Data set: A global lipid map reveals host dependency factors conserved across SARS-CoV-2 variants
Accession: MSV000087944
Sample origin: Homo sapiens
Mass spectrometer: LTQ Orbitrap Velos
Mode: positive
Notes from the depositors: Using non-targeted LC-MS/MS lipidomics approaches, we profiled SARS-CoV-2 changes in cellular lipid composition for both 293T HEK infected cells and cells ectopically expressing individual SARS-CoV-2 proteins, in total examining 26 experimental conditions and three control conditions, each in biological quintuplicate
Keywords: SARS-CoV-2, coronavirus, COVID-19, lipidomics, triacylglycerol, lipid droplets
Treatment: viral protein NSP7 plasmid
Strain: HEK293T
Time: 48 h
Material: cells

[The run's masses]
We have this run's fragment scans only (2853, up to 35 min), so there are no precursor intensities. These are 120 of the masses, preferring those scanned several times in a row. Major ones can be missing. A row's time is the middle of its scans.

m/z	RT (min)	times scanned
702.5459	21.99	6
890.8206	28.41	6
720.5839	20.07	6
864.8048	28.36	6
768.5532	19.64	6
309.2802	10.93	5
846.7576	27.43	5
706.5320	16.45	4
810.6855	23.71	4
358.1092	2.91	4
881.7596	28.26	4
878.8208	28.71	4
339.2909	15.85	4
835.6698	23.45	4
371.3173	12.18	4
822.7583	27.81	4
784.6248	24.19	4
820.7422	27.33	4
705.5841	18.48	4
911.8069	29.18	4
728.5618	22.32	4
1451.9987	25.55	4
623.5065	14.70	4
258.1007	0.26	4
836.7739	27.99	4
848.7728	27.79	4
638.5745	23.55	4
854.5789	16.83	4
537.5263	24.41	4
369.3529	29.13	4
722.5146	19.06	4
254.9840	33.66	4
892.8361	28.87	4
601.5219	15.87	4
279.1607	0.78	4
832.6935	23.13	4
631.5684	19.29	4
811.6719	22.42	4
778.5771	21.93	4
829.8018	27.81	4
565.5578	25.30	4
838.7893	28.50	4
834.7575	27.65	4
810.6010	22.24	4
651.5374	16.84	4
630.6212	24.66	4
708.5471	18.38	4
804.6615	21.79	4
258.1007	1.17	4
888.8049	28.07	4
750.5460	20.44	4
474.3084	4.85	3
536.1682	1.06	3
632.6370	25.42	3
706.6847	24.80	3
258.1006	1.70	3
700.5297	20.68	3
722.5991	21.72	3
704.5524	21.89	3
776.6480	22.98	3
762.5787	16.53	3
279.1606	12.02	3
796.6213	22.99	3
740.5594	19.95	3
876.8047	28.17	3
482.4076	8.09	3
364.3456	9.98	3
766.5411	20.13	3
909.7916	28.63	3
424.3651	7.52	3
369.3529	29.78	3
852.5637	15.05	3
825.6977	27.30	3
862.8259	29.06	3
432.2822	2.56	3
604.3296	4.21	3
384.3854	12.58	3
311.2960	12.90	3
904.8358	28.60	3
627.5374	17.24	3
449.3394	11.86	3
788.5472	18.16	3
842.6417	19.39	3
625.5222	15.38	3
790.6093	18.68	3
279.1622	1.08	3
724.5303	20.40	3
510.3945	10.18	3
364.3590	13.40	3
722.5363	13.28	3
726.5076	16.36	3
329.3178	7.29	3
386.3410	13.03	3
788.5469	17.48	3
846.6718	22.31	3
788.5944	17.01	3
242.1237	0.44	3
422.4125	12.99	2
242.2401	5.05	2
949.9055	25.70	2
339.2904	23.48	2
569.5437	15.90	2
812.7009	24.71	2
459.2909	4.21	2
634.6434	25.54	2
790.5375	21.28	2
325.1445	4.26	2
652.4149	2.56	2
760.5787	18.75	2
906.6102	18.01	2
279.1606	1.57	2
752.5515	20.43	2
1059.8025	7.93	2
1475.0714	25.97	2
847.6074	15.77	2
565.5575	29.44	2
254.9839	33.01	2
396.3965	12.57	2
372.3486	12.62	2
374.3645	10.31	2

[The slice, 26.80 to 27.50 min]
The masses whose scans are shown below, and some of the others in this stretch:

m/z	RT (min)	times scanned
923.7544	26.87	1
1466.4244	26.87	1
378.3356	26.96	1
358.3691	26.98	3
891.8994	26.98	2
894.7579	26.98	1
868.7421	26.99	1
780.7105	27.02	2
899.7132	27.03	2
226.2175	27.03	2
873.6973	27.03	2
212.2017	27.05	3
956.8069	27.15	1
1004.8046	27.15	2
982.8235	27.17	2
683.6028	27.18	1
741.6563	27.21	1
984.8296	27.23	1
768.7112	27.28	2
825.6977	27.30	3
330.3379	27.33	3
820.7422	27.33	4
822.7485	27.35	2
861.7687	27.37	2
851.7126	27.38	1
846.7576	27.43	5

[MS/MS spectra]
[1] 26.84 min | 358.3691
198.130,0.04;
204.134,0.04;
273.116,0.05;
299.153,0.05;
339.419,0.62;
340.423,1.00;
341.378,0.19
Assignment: Ion formula probably C22H48NO2+. Some main peaks are unassigned, so the spectrum may be mixed.

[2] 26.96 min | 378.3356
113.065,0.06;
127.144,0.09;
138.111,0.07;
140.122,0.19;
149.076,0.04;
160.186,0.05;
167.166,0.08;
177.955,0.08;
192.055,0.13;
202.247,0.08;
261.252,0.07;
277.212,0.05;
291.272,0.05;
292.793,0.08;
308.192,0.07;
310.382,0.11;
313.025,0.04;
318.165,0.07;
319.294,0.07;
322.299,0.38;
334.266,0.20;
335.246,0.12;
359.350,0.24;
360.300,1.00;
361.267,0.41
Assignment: Ion formula probably C22H45NNaO2+. Another ion of the same compound would help confirm this. Some main peaks are unassigned, so the spectrum may be mixed.

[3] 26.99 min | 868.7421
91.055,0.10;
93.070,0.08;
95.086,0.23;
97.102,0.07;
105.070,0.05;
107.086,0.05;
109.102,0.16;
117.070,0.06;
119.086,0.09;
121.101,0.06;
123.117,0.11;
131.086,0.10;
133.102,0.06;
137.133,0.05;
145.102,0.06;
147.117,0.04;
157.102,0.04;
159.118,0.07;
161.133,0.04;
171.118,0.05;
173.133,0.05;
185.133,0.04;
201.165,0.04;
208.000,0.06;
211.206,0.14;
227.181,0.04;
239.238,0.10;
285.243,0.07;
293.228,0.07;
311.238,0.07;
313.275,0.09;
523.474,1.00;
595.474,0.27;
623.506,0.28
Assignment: Lipid: TG 52:6 (C55H94O6, [M+NH4]+).
Peak assignments:
- m/z 623.506 C41H67O4+
- m/z 595.474 C39H63O4+
- m/z 523.474 C33H63O4+
- m/z 313.275 C19H37O3+
- m/z 311.238 C22H31O+
- m/z 293.228 C22H29+
- m/z 285.243 C17H33O3+
- m/z 239.238 C16H31O+
- m/z 227.181 C17H23+
- m/z 211.206 C14H27O+
- m/z 201.165 C15H21+
- m/z 185.133 C14H17+
- m/z 173.133 C13H17+
- m/z 171.118 C13H15+
- m/z 161.133 C12H17+
- m/z 159.118 C12H15+
- m/z 157.102 C12H13+
- m/z 147.117 C11H15+
- m/z 145.102 C11H13+
- m/z 137.133 C10H17+
- m/z 133.102 C10H13+
- m/z 131.086 C10H11+
- m/z 123.117 C9H15+
- m/z 121.101 C9H13+
- m/z 119.086 C9H11+
- m/z 117.070 C9H9+
- m/z 109.102 C8H13+
- m/z 107.086 C8H11+
- m/z 105.070 C8H9+
- m/z 97.102 C7H13+
- m/z 95.086 C7H11+
- m/z 93.070 C7H9+
- m/z 91.055 C7H7+

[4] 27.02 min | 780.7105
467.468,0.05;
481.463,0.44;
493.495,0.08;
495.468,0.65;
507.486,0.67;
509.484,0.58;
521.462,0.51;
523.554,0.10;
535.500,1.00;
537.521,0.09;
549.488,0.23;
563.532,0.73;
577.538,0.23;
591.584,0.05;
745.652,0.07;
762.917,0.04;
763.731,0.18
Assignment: Composition C48H94NO6+; not identified further. (p = 1.00).
Peak assignments:
- m/z 481.463 C31H61O3+

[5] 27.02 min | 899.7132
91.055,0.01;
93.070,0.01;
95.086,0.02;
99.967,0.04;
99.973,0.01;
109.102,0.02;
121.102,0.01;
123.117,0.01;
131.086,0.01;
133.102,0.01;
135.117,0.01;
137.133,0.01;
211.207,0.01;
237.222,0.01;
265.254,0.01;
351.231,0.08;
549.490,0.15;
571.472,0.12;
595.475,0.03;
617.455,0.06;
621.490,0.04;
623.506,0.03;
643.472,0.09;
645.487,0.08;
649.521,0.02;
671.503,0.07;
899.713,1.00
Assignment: Ion formula probably C57H96NaO6+.
Peak assignments:
- m/z 899.713 precursor
- m/z 671.503 C43H68NaO4+
- m/z 645.487 C41H66NaO4+
- m/z 643.472 C41H64NaO4+
- m/z 595.475 C39H63O4+
- m/z 571.472 C35H64NaO4+
- m/z 549.490 C35H65O4+
- m/z 351.231 C22H32NaO2+
- m/z 265.254 C18H33O+
- m/z 237.222 C16H29O+
- m/z 211.207 C14H27O+
- m/z 137.133 C10H17+
- m/z 135.117 C10H15+
- m/z 133.102 C10H13+
- m/z 131.086 C10H11+
- m/z 123.117 C9H15+
- m/z 121.102 C9H13+
- m/z 109.102 C8H13+
- m/z 95.086 C7H11+
- m/z 93.070 C7H9+
- m/z 91.055 C7H7+

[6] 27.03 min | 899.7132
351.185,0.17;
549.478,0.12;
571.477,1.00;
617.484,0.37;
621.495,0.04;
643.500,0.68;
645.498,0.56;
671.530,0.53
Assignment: Composition C57H96NaO6+; not identified further. A better scan would help confirm this.

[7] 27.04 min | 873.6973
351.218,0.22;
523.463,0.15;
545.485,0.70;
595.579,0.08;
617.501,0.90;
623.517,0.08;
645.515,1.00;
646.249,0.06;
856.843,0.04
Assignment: Elutes with scan 3, and the two masses fit one molecule, C55H94O6, as [M+NH4]+ there and [M+Na]+ here. So this ion is probably C55H94NaO6+.

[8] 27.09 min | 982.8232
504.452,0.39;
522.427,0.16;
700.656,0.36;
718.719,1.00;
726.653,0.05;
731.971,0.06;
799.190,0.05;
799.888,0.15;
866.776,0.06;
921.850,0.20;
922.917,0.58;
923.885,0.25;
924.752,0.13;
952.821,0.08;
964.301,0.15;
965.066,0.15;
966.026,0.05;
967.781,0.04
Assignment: Composition C58H113NO8P+; not identified further. Another ion of the same compound would help confirm this.

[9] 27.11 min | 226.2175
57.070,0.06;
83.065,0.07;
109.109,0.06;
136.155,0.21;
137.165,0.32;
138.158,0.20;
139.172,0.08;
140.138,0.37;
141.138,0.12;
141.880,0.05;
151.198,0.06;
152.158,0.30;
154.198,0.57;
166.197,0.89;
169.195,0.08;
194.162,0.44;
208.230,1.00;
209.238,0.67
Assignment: Ion formula probably C14H28NO+. A better scan would help confirm this. Some main peaks are unassigned, so the spectrum may be mixed.

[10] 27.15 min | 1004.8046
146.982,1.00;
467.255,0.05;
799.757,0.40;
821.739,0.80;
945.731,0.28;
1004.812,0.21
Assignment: Likely formula C58H112NO8P ([M+Na]+, ion C58H112NNaO8P+). (p = 0.96).
Peak assignments:
- m/z 1004.812 precursor
- m/z 945.731 C55H103NaO8P+ loss of C3H9N
- m/z 467.255 C23H41NaO6P+
- m/z 146.982 C2H5NaO4P+

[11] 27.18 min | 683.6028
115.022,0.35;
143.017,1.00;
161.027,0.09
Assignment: Ion formula probably C42H83O4S+. (p = 0.76).
Peak assignments:
- m/z 161.027 C6H9O3S+
- m/z 143.017 C6H7O2S+
- m/z 115.022 C5H7OS+

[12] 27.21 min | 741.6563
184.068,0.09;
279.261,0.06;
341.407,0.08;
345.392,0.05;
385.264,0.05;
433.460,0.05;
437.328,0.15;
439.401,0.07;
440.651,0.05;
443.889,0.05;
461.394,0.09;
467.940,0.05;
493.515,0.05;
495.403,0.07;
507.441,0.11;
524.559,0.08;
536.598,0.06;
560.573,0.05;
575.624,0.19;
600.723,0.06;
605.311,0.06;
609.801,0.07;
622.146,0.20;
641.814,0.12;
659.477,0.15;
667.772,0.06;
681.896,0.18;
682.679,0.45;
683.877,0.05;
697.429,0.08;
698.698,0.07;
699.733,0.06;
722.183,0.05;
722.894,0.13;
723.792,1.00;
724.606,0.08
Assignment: Ion formula probably C44H89N2O4S+. Another ion of the same compound would help confirm this.

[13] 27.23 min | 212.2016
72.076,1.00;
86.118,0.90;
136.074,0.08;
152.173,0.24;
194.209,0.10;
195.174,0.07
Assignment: Ion formula probably C13H26NO+. Some main peaks are unassigned, so the spectrum may be mixed.

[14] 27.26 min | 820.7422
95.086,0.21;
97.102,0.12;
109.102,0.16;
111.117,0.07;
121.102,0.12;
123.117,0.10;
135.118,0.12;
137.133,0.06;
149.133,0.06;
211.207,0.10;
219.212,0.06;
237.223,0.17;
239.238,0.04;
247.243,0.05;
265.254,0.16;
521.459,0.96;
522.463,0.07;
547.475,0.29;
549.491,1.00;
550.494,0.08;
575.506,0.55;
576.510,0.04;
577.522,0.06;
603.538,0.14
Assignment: triacylglycerol; TG 48:2; C51H94O6; [M+NH4]+.
Peak assignments:
- m/z 603.538 C39H71O4+
- m/z 577.522 C37H69O4+
- m/z 575.506 C37H67O4+
- m/z 549.491 C35H65O4+
- m/z 547.475 C35H63O4+
- m/z 521.459 C33H61O4+
- m/z 265.254 C18H33O+
- m/z 247.243 C18H31+
- m/z 239.238 C16H31O+
- m/z 237.223 C16H29O+
- m/z 219.212 C16H27+
- m/z 211.207 C14H27O+
- m/z 149.133 C11H17+
- m/z 137.133 C10H17+
- m/z 135.118 C10H15+
- m/z 123.117 C9H15+
- m/z 121.102 C9H13+
- m/z 111.117 C8H15+
- m/z 109.102 C8H13+
- m/z 97.102 C7H13+
- m/z 95.086 C7H11+

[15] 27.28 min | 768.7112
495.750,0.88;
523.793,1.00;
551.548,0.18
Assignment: Ion formula probably C47H94NO6+. A better scan would help confirm this. Some main peaks are unassigned, so the spectrum may be mixed.

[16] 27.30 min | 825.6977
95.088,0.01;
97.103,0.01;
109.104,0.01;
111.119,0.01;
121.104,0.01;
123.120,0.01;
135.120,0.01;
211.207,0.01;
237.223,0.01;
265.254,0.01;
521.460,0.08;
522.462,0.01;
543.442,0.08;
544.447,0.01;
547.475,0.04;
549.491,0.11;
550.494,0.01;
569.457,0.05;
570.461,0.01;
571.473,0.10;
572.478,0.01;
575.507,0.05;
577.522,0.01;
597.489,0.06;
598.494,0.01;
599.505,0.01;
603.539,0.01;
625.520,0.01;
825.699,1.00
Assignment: Appears at about the same time as scan 14, and the two masses fit one molecule, C51H94O6, as [M+NH4]+ there and [M+Na]+ here. That would make the ion C51H94NaO6+.
Peak assignments:
- m/z 825.699 precursor
- m/z 625.520 C39H70NaO4+
- m/z 603.539 C39H71O4+
- m/z 597.489 C37H66NaO4+
- m/z 577.522 C37H69O4+
- m/z 575.507 C37H67O4+
- m/z 569.457 C35H62NaO4+
- m/z 549.491 C35H65O4+
- m/z 547.475 C35H63O4+
- m/z 543.442 C33H60NaO4+
- m/z 521.460 C33H61O4+
- m/z 265.254 C18H33O+
- m/z 237.223 C16H29O+
- m/z 211.207 C14H27O+

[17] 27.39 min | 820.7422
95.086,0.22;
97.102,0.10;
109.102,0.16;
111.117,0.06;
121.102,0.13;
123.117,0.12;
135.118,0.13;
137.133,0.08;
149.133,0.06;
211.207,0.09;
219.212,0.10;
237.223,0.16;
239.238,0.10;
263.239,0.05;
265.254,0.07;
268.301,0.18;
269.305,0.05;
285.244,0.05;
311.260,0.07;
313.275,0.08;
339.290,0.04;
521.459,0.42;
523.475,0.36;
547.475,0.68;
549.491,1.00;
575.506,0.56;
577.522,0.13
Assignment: [M+NH4]+ of TG 48:2, C51H94O6 (rule-based lipid annotation).
Peak assignments:
- m/z 577.522 C37H69O4+
- m/z 575.506 C37H67O4+
- m/z 549.491 C35H65O4+
- m/z 547.475 C35H63O4+
- m/z 523.475 C33H63O4+
- m/z 521.459 C33H61O4+
- m/z 339.290 C21H39O3+
- m/z 313.275 C19H37O3+
- m/z 311.260 C19H35O3+
- m/z 285.244 C17H33O3+
- m/z 268.301 C18H38N+
- m/z 265.254 C18H33O+
- m/z 263.239 C18H31O+
- m/z 239.238 C16H31O+
- m/z 237.223 C16H29O+
- m/z 219.212 C16H27+
- m/z 211.207 C14H27O+
- m/z 149.133 C11H17+
- m/z 137.133 C10H17+
- m/z 135.118 C10H15+
- m/z 123.117 C9H15+
- m/z 121.102 C9H13+
- m/z 111.117 C8H15+
- m/z 109.102 C8H13+
- m/z 97.102 C7H13+
- m/z 95.086 C7H11+

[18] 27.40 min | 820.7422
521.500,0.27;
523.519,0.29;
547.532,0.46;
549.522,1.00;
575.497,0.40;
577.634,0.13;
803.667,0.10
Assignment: Ion formula probably C51H98NO6+. A better scan would help confirm this.

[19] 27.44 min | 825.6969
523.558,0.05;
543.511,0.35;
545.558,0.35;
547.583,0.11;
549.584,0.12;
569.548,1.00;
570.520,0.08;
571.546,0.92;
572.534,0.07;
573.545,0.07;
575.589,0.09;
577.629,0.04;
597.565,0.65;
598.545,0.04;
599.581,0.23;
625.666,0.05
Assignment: Comes out with scan 14, and together they fit one molecule, C51H94O6, as [M+NH4]+ there and [M+Na]+ here. That would make the ion C51H94NaO6+.

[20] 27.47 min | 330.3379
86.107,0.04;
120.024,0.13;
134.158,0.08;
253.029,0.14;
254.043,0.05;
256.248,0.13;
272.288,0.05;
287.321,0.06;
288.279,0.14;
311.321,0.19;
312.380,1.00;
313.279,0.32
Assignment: Ion formula probably C20H44NO2+. Some main peaks are unassigned, so the spectrum may be mixed.

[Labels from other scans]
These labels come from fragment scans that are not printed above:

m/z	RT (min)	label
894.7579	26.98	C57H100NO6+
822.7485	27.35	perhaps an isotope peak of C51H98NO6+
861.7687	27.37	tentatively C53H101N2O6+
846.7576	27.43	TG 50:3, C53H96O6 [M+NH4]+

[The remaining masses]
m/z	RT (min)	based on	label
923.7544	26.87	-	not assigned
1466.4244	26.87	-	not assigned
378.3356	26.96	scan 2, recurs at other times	tentatively C22H45NNaO2+ (the spectrum may be mixed) (perhaps background, or a peak's tail)
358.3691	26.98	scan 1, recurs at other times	tentatively C22H48NO2+ (the spectrum may be mixed) (perhaps background, or a peak's tail)
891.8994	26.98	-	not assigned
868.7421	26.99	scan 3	TG 52:6, C55H94O6 [M+NH4]+
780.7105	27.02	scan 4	C48H94NO6+
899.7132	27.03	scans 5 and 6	tentatively C57H96NaO6+
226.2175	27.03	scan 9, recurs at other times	tentatively C14H28NO+ (the spectrum may be mixed) (perhaps background, or a peak's tail)
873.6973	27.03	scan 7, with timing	probably [M+Na]+ of the molecule that gives 868.7421 (TG 52:6)
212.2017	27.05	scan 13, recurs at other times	tentatively C13H26NO+ (the spectrum may be mixed) (perhaps background, or a peak's tail)
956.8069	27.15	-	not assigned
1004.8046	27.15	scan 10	probably C58H112NO8P [M+Na]+
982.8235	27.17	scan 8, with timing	probably [M+H]+ of the molecule that gives 1004.8046 (C58H112NO8P)
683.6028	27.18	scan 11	tentatively C42H83O4S+
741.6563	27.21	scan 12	tentatively C44H89N2O4S+
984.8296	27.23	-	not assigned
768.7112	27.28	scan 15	tentatively C47H94NO6+ (the spectrum may be mixed)
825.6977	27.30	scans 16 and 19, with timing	probably [M+Na]+ of the molecule that gives 820.7422 (TG 48:2)
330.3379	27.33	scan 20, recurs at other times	tentatively C20H44NO2+ (the spectrum may be mixed) (perhaps background, or a peak's tail)
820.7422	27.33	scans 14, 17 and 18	TG 48:2, C51H94O6 [M+NH4]+
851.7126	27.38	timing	probably [M+Na]+ of the molecule that gives 846.7576 (TG 50:3)

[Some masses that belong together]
- At 26.99 min, 2 masses probably come from one molecule, TG 52:6 (C55H94O6): 868.7421 [M+NH4]+ and 873.6973 [M+Na]+.
- At 27.15 min, 2 masses probably come from one molecule, C58H112NO8P: 1004.8046 [M+Na]+ and 982.8235 [M+H]+.
- At 27.33 min, 2 masses probably come from one molecule, TG 48:2 (C51H94O6): 820.7422 [M+NH4]+ and 825.6977 [M+Na]+.
- At 27.43 min, 2 masses probably come from one molecule, TG 50:3 (C53H96O6): 846.7576 [M+NH4]+ and 851.7126 [M+Na]+.